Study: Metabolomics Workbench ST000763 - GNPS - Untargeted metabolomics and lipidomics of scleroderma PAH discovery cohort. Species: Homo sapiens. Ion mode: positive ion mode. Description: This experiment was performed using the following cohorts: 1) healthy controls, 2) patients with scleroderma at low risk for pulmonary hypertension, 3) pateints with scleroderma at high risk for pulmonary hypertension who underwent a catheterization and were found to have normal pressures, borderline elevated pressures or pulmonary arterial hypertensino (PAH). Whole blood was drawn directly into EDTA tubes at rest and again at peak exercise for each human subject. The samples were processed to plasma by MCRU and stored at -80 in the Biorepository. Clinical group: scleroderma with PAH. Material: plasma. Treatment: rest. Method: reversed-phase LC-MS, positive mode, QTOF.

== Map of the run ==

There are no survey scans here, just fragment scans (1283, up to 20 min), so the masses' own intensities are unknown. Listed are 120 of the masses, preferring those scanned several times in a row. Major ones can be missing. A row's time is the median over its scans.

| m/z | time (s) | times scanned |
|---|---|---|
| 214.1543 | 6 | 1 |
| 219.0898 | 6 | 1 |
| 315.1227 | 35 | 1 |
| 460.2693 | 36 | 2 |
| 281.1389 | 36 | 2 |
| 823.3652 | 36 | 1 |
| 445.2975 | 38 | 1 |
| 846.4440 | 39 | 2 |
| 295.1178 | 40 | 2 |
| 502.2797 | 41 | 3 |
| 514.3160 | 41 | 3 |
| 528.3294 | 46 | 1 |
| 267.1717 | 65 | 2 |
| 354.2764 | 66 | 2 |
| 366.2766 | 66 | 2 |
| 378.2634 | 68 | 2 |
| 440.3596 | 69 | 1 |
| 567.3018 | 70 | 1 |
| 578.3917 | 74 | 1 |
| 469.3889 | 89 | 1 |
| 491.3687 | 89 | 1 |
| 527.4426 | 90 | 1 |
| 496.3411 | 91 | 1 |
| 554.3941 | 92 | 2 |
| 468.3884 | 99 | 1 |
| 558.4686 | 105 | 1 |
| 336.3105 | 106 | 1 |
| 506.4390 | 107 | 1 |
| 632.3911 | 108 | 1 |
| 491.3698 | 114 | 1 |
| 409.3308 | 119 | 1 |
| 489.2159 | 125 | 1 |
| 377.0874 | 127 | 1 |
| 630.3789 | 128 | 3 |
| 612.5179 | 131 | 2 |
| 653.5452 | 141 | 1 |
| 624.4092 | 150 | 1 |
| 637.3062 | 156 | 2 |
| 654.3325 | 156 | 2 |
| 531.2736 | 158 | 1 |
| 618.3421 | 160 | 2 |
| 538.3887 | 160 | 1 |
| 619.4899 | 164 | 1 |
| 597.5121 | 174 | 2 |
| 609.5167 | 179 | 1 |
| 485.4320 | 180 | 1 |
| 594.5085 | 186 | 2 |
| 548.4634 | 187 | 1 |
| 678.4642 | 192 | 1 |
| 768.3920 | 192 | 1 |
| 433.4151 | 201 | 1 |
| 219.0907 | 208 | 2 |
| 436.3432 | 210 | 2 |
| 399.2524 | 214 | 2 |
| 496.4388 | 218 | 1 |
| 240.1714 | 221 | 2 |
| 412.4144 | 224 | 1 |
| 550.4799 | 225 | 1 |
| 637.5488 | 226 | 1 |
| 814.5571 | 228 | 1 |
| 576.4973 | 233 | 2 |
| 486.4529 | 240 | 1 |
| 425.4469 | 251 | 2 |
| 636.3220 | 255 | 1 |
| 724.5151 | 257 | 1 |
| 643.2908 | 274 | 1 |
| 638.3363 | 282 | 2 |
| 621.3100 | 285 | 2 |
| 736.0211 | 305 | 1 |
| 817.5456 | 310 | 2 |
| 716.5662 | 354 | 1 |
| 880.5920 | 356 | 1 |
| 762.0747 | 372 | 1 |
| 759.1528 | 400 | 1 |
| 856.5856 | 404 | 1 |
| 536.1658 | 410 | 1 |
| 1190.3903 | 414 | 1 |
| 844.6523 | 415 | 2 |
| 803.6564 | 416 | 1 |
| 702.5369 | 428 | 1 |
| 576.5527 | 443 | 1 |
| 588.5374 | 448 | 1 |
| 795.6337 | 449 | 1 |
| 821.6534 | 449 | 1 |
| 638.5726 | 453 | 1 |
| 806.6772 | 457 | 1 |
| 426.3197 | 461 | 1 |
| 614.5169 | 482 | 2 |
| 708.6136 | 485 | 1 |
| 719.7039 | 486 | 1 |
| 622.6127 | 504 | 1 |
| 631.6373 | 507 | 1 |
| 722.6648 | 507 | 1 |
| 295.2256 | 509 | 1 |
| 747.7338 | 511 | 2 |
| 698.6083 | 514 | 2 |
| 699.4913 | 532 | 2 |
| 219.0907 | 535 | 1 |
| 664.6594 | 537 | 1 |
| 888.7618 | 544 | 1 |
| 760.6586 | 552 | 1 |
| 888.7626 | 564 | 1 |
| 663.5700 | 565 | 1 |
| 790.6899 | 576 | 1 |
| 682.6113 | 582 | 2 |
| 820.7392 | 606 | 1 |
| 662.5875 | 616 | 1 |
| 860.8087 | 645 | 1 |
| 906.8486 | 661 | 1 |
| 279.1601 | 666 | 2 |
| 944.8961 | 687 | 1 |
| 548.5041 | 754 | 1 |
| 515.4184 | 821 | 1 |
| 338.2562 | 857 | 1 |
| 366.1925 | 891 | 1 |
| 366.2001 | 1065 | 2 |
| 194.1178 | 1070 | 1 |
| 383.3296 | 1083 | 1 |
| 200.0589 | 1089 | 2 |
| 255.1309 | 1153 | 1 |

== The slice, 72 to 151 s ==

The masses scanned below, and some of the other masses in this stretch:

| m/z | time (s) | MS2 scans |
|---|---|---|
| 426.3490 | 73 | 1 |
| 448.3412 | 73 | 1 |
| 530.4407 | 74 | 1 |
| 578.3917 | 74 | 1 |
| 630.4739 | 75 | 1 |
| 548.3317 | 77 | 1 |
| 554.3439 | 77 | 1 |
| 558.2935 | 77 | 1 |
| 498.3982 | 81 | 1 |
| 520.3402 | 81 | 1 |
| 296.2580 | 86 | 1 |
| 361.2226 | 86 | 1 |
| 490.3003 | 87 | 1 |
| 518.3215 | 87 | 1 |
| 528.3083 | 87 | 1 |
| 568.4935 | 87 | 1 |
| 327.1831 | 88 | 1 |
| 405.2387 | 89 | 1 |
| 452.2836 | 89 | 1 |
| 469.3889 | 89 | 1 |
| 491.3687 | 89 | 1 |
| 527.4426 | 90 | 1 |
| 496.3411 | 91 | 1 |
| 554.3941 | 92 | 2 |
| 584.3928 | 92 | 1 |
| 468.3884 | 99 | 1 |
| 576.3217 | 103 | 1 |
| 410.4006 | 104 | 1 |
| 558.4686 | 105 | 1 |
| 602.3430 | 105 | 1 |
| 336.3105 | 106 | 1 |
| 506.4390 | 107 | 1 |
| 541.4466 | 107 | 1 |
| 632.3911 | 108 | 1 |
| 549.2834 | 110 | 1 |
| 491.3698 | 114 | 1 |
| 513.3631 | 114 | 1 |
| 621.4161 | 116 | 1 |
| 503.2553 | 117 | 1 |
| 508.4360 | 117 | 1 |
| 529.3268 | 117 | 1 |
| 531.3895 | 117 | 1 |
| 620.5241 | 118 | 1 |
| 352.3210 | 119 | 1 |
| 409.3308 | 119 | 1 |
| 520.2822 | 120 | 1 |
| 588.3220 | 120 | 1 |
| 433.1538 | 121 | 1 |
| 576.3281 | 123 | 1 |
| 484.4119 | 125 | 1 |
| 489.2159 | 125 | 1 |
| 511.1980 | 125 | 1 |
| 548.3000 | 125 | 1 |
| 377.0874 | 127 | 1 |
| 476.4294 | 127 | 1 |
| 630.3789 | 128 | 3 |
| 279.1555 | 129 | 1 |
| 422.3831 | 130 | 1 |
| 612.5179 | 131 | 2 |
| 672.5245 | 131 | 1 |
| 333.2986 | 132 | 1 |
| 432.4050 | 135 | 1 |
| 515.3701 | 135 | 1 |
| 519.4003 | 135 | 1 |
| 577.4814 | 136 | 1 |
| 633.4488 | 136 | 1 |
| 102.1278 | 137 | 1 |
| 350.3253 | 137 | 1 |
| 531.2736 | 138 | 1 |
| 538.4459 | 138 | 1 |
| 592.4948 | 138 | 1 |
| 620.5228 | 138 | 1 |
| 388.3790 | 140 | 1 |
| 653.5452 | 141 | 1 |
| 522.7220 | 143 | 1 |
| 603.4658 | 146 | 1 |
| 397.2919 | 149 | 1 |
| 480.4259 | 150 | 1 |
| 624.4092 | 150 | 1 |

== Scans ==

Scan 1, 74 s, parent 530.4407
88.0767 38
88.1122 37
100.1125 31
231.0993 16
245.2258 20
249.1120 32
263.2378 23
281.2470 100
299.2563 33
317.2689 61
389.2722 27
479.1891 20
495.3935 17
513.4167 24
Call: Tentative composition C30H60NO6+.
Assigned peaks: 513.4167 = C30H57O6+ loss of NH3 | 317.2689 = C18H37O4+ | 281.2470 = C18H33O2+ | 263.2378 = C18H31O+ | 245.2258 = C18H29+ | 100.1125 = C6H14N+ | 88.1122 = C5H14N+ | 88.0767 = C4H10NO+

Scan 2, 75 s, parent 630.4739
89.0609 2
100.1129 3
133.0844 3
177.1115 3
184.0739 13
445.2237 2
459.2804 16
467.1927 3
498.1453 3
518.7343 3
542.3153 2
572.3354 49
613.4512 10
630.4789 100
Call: Likely formula C31H64O11 ([M+NH4]+, ion C31H68NO11+).

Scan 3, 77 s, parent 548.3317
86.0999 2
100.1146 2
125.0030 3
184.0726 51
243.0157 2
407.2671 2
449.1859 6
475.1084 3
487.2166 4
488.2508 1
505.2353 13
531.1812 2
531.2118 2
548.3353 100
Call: Tentative composition C27H51NO8P+.
Assigned peaks: 548.3353 = precursor | 184.0726 = C5H15NO4P+

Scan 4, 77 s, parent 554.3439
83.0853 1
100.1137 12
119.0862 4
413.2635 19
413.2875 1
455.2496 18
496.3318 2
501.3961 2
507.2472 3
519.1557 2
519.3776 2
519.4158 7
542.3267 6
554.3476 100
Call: Fragments with one fitting formula: 119.0862 C9H11+, 83.0853 C6H11+.

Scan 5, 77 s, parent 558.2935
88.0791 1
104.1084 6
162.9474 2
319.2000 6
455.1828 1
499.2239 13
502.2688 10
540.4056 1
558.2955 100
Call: Tentatively the lipid LPC 18:2 (C26H50NO7P, [M+K]+). Another ion of the same compound would help confirm this.
Assigned peaks: 558.2955 = precursor | 502.2688 = C23H46KNO6P+ loss of C3H4O | 499.2239 = C23H41KO7P+ loss of C3H9N | 455.1828 = C20H35KNO6P+• | 104.1084 = C5H14NO+

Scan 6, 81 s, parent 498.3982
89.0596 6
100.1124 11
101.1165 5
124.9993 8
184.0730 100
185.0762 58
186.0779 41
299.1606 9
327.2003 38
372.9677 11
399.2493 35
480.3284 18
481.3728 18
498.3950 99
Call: Mass differences fit NH3 to 481.3728. Fragments with one fitting formula: 100.1124 C6H14N+, 89.0596 C4H9O2+.

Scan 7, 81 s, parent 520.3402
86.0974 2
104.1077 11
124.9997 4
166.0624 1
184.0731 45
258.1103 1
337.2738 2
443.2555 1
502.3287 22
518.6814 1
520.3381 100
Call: Elutes with scan 5, and the two masses fit one molecule, C26H50NO7P, as [M+K]+ there and [M+H]+ here. LPC 18:2, C26H50NO7P, [M+H]+; lysophosphatidylcholine by its class-specific fragments.
Assigned peaks: 520.3381 = precursor | 502.3287 = C26H49NO6P+ loss of H2O | 337.2738 = C21H37O3+ | 184.0731 = C5H15NO4P+ | 124.9997 = C2H6O4P+ | 104.1077 = C5H14NO+ | 86.0974 = C5H12N+

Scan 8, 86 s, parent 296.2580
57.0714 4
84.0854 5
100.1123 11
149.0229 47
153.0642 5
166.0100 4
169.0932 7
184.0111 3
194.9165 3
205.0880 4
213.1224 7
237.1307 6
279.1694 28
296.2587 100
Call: Tentative composition C18H34NO2+. A better scan would help confirm this.

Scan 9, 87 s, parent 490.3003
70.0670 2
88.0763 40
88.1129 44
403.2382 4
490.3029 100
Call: Tentative formulas, best first: C24H44NO9+ 0.34. Fragments with one fitting formula: 88.1129 C5H14N+, 88.0763 C4H10NO+.

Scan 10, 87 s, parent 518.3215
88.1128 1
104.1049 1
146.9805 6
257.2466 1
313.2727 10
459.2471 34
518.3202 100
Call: Tentatively the lipid LPC 16:0 (C24H50NO7P, [M+Na]+).
Assigned peaks: 518.3202 = precursor | 459.2471 = C21H41NaO7P+ loss of C3H9N | 313.2727 = C19H37O3+

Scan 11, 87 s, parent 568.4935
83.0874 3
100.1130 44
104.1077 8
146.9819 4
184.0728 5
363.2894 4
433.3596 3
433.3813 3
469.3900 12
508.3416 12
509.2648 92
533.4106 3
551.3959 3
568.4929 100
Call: Fragments with one fitting formula: 104.1077 C5H14NO+, 100.1130 C6H14N+.

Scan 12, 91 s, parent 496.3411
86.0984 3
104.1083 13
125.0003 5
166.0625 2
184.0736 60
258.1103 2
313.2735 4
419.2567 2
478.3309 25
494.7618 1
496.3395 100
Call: Appears at about the same time as scan 10, and the two masses fit one molecule, C24H50NO7P, as [M+Na]+ there and [M+H]+ here. Lipid: LPC 16:0 (C24H50NO7P, [M+H]+).
Assigned peaks: 496.3395 = precursor | 478.3309 = C24H49NO6P+ loss of H2O | 313.2735 = C19H37O3+ | 184.0736 = C5H15NO4P+ | 125.0003 = C2H6O4P+ | 104.1083 = C5H14NO+

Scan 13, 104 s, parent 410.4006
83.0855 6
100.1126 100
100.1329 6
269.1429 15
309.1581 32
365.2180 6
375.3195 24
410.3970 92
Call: Fragments with one fitting formula: 100.1126 C6H14N+, 83.0855 C6H11+.

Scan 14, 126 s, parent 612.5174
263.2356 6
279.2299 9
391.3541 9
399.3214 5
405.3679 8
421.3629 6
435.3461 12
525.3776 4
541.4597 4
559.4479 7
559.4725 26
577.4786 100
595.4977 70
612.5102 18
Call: Tentative composition C36H70NO6+. The call may need more than this one scan.

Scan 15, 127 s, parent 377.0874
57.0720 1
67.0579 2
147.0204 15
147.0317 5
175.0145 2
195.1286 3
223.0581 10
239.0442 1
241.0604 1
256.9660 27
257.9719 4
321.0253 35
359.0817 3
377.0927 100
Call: Reads as iron adduct ion (FeC17H23NO5+).

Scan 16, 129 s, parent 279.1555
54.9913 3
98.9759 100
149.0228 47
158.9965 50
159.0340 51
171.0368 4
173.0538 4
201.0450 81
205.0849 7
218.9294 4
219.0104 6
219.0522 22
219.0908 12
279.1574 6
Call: Reads as calcium adduct ion (CaC10H27N2O4+).

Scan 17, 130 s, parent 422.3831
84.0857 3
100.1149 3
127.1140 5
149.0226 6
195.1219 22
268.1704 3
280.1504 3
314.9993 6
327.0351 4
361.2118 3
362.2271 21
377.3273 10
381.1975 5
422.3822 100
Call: [M+NH4]+ of C23H48O5; a weak lead is 2-[2-[2-(2-pentadecoxyethoxy)ethoxy]ethoxy]ethanol, CCCCCCCCCCCCCCCOCCOCCOCCOCCO or something close to it.

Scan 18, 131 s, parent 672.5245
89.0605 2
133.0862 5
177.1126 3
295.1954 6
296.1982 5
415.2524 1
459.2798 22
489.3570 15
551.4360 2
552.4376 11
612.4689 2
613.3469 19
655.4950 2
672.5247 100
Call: Tentative composition C34H74NO11+. Likely class: Organooxygen compounds.
Assigned peaks: 672.5247 = precursor | 612.4689 = C31H66NO10+ loss of C3H8O | 552.4376 = C33H60O6+• | 459.2798 = C20H43O11+ | 415.2524 = C18H39O10+ | 296.1982 = C17H28O4+• | 295.1954 = C20H25NO+• | 177.1126 = C8H17O4+ | 133.0862 = C6H13O3+ | 89.0605 = C4H9O2+

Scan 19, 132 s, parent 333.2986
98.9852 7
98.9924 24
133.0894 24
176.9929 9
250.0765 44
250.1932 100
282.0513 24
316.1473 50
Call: Tentative composition C19H41O4+. A better scan would help confirm this.

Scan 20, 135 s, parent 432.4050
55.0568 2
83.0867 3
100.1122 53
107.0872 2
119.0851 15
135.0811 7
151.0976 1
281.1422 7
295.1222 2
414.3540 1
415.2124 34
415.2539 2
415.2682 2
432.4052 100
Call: Tentative composition C25H54NO4+.
Assigned peaks: 432.4052 = precursor | 135.0811 = C9H11O+ | 119.0851 = C9H11+ | 100.1122 = C6H14N+ | 83.0867 = C6H11+

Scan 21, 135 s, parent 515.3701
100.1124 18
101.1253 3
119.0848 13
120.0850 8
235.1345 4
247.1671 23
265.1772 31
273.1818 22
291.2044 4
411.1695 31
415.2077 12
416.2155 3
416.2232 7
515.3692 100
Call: Tentative composition C30H52NaO5+.
Assigned peaks: 515.3692 = precursor | 273.1818 = C16H26NaO2+ | 265.1772 = C14H26NaO3+ | 247.1671 = C14H24NaO2+ | 235.1345 = C14H19O3+ | 119.0848 = C9H11+

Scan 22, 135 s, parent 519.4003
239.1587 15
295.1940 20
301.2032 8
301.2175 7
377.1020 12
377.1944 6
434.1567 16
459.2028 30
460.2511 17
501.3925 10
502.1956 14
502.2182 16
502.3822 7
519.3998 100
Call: Mass differences fit H2O to 501.3925.

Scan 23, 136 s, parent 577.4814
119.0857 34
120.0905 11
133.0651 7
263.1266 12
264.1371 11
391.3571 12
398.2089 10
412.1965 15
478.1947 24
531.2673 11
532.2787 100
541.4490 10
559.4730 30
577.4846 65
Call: Tentative composition C36H65O5+. A better scan would help confirm this.

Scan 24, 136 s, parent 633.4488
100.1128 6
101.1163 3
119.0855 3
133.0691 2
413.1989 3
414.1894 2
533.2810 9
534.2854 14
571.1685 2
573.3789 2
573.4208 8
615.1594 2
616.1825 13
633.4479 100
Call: Composition C36H66KO6+; not identified further. Another ion of the same compound would help confirm this.

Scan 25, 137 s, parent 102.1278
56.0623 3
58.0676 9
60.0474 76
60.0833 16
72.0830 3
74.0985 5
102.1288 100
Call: Tentative composition C6H16N+.

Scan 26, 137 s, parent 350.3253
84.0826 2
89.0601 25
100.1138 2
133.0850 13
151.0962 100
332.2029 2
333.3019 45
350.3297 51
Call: [M+NH4]+ of C19H40O4; a weak lead is 2-[2-(2-tridecoxyethoxy)ethoxy]ethanol, CCCCCCCCCCCCCOCCOCCOCCO or something close to it. Likely class: Organooxygen compounds.
Assigned peaks: 350.3297 = precursor | 333.3019 = C19H41O4+ loss of NH3 | 151.0962 = C6H15O4+

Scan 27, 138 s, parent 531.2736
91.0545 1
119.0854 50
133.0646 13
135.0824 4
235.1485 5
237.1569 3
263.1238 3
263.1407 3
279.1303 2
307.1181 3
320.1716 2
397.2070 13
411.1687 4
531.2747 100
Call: Tentative composition C33H39O6+. Another ion of the same compound would help confirm this.
Assigned peaks: 531.2747 = precursor | 307.1181 = C16H19O6+ | 235.1485 = C18H19+ | 133.0646 = C9H9O+ | 119.0854 = C9H11+

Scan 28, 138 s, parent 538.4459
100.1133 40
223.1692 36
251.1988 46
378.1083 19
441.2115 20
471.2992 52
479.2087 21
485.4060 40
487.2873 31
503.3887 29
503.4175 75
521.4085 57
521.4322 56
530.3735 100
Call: Tentative composition C32H60NO5+.

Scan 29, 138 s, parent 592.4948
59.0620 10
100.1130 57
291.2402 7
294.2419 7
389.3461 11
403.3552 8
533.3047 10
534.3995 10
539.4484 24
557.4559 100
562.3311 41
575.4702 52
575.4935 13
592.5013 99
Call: Tentative composition C36H66NO5+.
Assigned peaks: 592.5013 = precursor | 575.4935 = C36H65NO4+• | 575.4702 = C36H63O5+ loss of NH3 | 557.4559 = C36H61O4+ loss of H2O + NH3 | 539.4484 = C36H59O3+ loss of 2 H2O + NH3 | 403.3552 = C27H47O2+ | 294.2419 = C18H32NO2+ | 100.1130 = C6H14N+

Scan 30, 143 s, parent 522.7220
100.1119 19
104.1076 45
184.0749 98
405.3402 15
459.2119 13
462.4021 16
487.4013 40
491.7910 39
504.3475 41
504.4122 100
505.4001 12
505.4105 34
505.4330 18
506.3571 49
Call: Fragments with one fitting formula: 104.1076 C5H14NO+, 100.1119 C6H14N+.

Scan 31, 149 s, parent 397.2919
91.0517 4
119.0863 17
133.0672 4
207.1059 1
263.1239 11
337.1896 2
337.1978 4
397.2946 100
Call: Likely formula C21H42O5 ([M+Na]+, ion C21H42NaO5+). Another ion of the same compound would help confirm this.
Assigned peaks: 397.2946 = precursor | 119.0863 = C9H11+

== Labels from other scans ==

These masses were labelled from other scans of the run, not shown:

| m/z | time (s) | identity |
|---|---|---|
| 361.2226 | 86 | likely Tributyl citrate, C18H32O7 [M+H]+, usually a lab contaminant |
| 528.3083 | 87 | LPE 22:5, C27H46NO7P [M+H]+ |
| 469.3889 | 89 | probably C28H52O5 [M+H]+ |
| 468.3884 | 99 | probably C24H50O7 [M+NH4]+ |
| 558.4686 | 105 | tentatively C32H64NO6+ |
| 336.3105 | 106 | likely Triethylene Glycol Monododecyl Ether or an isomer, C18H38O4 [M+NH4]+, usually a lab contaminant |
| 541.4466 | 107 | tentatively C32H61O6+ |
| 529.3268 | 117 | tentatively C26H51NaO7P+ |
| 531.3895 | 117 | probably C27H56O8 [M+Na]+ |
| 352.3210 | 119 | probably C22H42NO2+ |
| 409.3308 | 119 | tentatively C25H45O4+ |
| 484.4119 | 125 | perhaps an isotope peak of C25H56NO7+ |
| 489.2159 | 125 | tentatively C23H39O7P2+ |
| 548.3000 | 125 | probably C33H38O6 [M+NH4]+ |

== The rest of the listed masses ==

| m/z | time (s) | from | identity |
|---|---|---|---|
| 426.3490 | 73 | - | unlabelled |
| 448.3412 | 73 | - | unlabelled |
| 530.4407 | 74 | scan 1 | tentatively C30H60NO6+ |
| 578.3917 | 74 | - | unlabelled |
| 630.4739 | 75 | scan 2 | probably C31H64O11 [M+NH4]+ |
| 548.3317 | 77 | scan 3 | tentatively C27H51NO8P+ |
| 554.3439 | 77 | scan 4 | unlabelled |
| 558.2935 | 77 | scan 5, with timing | probably [M+K]+ of the molecule that gives 520.3402 (LPC 18:2) |
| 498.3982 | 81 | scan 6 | unlabelled |
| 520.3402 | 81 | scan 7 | LPC 18:2, C26H50NO7P [M+H]+ |
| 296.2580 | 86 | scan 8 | tentatively C18H34NO2+ |
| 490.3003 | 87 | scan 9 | unlabelled |
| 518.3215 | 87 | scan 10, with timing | probably [M+Na]+ of the molecule that gives 496.3411 (LPC 16:0) |
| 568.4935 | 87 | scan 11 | unlabelled |
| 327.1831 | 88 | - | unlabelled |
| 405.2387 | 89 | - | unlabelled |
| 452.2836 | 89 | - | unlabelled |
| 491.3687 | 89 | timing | probably [M+Na]+ of the molecule that gives 469.3889 (C28H52O5) |
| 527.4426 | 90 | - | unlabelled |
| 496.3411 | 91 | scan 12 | LPC 16:0, C24H50NO7P [M+H]+ |
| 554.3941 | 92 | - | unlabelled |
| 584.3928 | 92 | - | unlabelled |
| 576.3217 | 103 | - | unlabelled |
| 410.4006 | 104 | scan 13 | unlabelled |
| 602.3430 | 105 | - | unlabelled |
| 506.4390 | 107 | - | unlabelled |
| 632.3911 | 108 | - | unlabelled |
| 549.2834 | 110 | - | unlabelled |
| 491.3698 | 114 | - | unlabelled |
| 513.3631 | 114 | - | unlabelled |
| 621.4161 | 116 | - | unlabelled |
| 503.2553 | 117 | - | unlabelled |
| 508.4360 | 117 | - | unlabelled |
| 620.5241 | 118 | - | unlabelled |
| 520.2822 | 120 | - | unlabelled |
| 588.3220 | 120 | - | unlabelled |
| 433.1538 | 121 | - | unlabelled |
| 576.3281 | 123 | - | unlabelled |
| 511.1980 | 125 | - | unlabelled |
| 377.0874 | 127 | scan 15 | probably an iron adduct ion |
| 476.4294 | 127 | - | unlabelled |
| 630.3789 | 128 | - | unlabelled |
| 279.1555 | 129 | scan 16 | probably a calcium adduct ion |
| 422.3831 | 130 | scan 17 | tentatively 2-[2-[2-(2-pentadecoxyethoxy)ethoxy]ethoxy]ethanol or an isomer, C23H48O5 [M+NH4]+, usually a lab contaminant |
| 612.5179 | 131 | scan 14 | tentatively C36H70NO6+ |
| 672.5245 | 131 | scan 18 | tentatively C34H74NO11+ |
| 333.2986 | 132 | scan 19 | tentatively C19H41O4+ |
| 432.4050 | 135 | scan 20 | tentatively C25H54NO4+ |
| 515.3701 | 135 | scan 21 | tentatively C30H52NaO5+ |
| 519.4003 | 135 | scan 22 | unlabelled |
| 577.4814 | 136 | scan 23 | tentatively C36H65O5+ |
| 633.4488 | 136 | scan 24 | probably C36H66KO6+ |
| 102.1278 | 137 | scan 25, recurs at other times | tentatively C6H16N+ (perhaps background, or a peak's tail) |
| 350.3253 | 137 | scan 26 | tentatively 2-[2-(2-tridecoxyethoxy)ethoxy]ethanol or an isomer, C19H40O4 [M+NH4]+, usually a lab contaminant |
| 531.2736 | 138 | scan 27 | tentatively C33H39O6+ |
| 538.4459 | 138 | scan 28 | tentatively C32H60NO5+ |
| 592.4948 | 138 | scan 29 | tentatively C36H66NO5+ |
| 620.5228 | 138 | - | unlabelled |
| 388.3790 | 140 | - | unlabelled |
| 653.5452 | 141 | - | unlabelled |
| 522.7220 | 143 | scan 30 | unlabelled |
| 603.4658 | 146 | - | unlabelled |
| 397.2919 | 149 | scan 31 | probably C21H42O5 [M+Na]+ |
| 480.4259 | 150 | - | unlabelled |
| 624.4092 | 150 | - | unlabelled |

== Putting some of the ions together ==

- At 81 s, 2 masses probably come from one molecule, LPC 18:2 (C26H50NO7P): 520.3402 [M+H]+ and 558.2935 [M+K]+.
- At 89 s, 2 masses probably come from one molecule, C28H52O5: 469.3889 [M+H]+ and 491.3687 [M+Na]+.
- At 91 s, 2 masses probably come from one molecule, LPC 16:0 (C24H50NO7P): 496.3411 [M+H]+ and 518.3215 [M+Na]+.